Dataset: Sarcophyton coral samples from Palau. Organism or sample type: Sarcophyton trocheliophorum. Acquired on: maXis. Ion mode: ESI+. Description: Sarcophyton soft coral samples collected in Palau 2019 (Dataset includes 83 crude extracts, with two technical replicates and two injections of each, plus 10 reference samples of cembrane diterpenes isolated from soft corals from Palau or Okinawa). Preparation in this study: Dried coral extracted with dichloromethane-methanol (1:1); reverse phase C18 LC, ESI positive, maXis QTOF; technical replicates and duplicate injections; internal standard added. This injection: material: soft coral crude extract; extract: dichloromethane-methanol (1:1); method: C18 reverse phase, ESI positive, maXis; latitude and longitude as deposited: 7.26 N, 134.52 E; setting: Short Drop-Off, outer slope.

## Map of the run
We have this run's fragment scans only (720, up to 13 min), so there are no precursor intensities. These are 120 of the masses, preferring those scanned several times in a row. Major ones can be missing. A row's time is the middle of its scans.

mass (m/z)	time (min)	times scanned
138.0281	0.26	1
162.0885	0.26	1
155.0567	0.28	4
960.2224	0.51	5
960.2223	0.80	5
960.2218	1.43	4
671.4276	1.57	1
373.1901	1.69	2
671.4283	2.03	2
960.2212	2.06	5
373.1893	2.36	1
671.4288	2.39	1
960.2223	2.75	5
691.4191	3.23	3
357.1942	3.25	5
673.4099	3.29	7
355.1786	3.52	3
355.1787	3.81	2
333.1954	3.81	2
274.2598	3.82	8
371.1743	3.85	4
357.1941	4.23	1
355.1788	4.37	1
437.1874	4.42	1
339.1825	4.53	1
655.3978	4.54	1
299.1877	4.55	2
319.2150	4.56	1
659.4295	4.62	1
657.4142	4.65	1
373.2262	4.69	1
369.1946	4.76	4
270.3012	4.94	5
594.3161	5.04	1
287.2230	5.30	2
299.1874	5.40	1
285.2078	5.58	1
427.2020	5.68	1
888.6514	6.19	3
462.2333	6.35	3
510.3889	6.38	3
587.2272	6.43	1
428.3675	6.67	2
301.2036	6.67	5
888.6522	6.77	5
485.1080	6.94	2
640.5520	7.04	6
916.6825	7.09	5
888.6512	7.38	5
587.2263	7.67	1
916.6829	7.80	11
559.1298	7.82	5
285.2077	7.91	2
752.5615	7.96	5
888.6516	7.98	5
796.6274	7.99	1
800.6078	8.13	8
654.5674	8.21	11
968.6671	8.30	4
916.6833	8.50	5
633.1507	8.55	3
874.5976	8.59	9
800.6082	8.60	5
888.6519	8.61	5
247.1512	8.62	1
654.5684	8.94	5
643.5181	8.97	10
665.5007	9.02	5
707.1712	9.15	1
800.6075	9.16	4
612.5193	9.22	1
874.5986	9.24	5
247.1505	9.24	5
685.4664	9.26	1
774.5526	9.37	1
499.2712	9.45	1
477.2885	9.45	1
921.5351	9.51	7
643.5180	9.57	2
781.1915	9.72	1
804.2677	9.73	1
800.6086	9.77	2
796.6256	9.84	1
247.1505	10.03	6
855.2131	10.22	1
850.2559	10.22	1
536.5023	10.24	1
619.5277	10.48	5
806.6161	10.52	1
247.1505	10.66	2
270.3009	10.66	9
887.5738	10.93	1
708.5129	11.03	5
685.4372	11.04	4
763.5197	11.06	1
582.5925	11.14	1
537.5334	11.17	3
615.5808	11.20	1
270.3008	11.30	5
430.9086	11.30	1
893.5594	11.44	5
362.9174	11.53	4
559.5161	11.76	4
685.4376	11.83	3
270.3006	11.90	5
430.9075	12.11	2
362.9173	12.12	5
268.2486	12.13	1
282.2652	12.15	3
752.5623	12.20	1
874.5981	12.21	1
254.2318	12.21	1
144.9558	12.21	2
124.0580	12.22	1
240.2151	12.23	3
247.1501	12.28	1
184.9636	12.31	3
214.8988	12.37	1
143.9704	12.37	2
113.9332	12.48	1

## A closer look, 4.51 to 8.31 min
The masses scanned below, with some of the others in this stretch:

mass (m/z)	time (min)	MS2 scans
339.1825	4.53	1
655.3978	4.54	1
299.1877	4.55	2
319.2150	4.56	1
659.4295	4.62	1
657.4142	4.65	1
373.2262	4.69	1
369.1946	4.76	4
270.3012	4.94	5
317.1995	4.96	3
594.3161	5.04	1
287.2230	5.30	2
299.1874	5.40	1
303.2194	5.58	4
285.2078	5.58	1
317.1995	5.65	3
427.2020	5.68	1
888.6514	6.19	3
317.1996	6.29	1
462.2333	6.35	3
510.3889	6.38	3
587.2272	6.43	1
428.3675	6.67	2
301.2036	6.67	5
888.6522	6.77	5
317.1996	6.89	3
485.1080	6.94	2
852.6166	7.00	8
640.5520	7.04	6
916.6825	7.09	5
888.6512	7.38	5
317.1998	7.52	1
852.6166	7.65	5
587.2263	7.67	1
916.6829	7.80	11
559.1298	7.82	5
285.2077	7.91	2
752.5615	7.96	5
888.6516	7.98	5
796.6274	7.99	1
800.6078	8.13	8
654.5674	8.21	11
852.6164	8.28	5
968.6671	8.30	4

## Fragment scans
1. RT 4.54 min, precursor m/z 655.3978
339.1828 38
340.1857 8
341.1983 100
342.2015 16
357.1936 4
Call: Tentative composition C40H56NaO6+.

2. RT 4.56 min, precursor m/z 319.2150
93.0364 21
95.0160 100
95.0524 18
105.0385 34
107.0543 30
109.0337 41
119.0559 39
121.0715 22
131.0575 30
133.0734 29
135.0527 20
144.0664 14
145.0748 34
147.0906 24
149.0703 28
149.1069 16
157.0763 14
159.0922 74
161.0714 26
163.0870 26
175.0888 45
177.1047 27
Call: Low-mass fragments fit 159.0922 C10H11N2+, 157.0763 C10H9N2+, 149.1069 C9H13N2+. No confident formula. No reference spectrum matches.

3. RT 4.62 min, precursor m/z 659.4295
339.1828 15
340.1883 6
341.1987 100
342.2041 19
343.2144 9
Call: Tentative composition C40H60NaO6+. Another ion of the same compound would help confirm this.

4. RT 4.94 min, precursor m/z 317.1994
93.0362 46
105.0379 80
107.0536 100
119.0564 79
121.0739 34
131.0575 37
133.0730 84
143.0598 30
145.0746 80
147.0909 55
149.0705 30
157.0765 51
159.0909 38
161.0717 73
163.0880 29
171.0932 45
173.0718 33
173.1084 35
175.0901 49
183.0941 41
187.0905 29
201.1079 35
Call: Low-mass fragments fit 157.0765 C10H9N2+. No confident formula. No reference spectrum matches.

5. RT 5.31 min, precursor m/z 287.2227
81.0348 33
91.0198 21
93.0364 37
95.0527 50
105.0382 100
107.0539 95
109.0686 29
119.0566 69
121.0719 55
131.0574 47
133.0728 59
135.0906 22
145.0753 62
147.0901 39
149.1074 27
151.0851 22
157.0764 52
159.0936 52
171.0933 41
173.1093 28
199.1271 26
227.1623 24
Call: Low-mass fragments fit 157.0764 C10H9N2+, 149.1074 C9H13N2+. No confident formula. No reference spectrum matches.

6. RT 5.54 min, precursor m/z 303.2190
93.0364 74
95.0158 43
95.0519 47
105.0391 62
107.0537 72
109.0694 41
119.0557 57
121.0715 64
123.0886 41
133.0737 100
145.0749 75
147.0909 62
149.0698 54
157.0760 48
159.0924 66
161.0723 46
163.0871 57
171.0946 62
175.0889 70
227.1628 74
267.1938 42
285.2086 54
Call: Mass differences fit H2O to 285.2086. Low-mass fragments fit 157.0760 C10H9N2+. No confident formula. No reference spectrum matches.

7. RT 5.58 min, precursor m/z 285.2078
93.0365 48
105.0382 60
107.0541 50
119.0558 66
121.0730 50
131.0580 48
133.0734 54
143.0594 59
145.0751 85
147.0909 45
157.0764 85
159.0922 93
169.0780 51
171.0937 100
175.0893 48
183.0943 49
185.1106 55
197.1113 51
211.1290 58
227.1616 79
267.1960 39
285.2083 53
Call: Mass differences fit H2O to 267.1960. Low-mass fragments fit 159.0922 C10H11N2+, 157.0764 C10H9N2+. No confident formula. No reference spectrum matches.

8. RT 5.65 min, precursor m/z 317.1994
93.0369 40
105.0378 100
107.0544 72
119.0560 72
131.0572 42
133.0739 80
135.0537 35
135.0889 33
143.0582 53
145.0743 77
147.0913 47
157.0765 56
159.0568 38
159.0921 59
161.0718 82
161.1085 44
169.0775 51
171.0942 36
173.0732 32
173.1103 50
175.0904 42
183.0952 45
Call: Low-mass fragments fit 159.0921 C10H11N2+, 157.0765 C10H9N2+, 147.0913 C9H11N2+. No confident formula. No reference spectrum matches.

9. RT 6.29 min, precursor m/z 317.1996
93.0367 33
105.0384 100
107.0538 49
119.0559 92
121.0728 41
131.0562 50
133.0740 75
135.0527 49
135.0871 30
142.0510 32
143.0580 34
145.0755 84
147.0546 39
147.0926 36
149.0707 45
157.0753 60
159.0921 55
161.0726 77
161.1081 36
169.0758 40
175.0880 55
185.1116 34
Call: Low-mass fragments fit 159.0921 C10H11N2+, 145.0755 C9H9N2+. No confident formula. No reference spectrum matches.

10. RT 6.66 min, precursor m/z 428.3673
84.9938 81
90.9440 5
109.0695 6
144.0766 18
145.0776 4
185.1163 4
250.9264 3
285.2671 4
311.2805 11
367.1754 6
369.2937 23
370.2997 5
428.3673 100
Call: Mass differences fit C3H9N to 369.2937. Low-mass fragments fit 144.0766 C5H10N3O2+. No confident formula. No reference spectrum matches.

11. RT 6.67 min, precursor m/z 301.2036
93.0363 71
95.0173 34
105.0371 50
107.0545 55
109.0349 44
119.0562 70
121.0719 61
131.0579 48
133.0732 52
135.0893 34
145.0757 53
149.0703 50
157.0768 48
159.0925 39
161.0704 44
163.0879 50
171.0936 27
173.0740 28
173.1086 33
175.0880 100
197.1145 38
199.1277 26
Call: Low-mass fragments fit 145.0757 C9H9N2+. No confident formula. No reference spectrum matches.

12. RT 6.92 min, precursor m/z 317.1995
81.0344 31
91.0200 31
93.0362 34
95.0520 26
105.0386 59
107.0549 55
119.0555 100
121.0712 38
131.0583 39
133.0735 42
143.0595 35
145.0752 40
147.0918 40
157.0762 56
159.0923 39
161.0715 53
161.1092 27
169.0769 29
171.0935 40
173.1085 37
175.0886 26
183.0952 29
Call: Low-mass fragments fit 157.0762 C10H9N2+, 147.0918 C9H11N2+. No confident formula. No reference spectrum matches.

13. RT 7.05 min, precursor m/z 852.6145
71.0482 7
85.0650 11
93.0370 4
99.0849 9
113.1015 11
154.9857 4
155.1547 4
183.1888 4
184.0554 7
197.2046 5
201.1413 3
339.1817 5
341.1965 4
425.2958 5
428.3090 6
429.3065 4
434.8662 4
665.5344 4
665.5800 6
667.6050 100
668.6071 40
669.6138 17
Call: Tentative composition C48H87NO9P+.
Assigned peaks: 71.0482: C4H7O+ | 85.0650: C5H9O+ | 341.1965: C18H29O6+

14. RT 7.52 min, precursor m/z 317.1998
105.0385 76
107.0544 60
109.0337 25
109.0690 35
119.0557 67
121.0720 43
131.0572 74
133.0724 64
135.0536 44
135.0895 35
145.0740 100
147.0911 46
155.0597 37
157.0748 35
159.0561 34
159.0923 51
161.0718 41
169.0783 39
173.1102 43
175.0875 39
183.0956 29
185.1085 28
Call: No confident formula. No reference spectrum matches.

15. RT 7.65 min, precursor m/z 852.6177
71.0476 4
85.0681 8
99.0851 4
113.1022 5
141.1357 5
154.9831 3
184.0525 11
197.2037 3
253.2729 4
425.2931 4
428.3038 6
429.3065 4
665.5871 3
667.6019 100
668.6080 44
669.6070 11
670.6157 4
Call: Tentative composition C48H87NO9P+.
Assigned peaks: 667.6019: C45H79O3+

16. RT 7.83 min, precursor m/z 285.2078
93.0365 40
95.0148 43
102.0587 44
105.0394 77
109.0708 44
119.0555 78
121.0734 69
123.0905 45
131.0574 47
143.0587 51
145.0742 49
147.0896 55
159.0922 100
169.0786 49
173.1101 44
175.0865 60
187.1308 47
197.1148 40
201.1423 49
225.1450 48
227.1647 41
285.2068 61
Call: Low-mass fragments fit 159.0922 C10H11N2+. No confident formula. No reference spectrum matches.

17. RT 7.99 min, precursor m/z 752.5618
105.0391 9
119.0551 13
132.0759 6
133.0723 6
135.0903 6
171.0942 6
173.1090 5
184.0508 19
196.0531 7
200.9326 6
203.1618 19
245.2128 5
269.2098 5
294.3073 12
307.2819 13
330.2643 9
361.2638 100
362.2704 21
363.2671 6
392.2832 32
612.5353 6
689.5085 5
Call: Tentative composition C43H79NO7P+. This scan alone may not settle the call.

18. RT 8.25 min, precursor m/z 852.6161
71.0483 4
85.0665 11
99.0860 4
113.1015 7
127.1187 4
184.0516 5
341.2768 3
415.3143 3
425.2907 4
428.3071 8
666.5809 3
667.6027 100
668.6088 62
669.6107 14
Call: Tentative composition C48H87NO9P+.
Assigned peaks: 667.6027: C45H79O3+ | 668.6088: C41H83NO3P+

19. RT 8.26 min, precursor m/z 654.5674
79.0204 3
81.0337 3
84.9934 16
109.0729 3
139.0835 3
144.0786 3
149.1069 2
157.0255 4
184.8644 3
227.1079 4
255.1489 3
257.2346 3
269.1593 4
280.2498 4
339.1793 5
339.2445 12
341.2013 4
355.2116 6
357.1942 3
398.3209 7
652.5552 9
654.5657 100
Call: Low-mass fragments fit 149.1069 C9H13N2+, 81.0337 C5H5O+. No confident formula. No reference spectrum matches.

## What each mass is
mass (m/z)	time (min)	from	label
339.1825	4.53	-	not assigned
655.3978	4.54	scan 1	tentatively C40H56NaO6+
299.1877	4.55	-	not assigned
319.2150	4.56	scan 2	not assigned
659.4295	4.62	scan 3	tentatively C40H60NaO6+
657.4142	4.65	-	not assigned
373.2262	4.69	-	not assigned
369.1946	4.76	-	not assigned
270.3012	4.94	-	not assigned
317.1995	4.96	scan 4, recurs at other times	not assigned (perhaps background, or a peak's tail)
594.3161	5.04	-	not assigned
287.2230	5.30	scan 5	not assigned
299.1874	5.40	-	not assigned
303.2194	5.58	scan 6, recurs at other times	not assigned (perhaps background, or a peak's tail)
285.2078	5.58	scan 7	not assigned
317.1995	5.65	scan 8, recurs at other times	not assigned (perhaps background, or a peak's tail)
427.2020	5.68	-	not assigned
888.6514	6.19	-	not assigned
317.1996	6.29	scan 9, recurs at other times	not assigned (perhaps background, or a peak's tail)
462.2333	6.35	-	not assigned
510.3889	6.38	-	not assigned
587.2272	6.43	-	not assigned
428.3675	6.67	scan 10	not assigned
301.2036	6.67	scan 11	not assigned
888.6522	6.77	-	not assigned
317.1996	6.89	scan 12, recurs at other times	not assigned (perhaps background, or a peak's tail)
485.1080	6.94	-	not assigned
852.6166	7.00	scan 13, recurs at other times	tentatively C48H87NO9P+ (perhaps background, or a peak's tail)
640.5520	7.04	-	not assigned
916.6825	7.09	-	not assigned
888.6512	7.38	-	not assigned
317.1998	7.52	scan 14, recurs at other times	not assigned (perhaps background, or a peak's tail)
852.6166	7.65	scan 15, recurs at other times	tentatively C48H87NO9P+ (perhaps background, or a peak's tail)
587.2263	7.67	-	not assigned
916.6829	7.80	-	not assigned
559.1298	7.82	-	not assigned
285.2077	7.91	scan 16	not assigned
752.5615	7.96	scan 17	tentatively C43H79NO7P+
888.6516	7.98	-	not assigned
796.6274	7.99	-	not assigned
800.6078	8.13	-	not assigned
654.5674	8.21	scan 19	not assigned
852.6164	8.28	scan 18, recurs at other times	tentatively C48H87NO9P+ (perhaps background, or a peak's tail)
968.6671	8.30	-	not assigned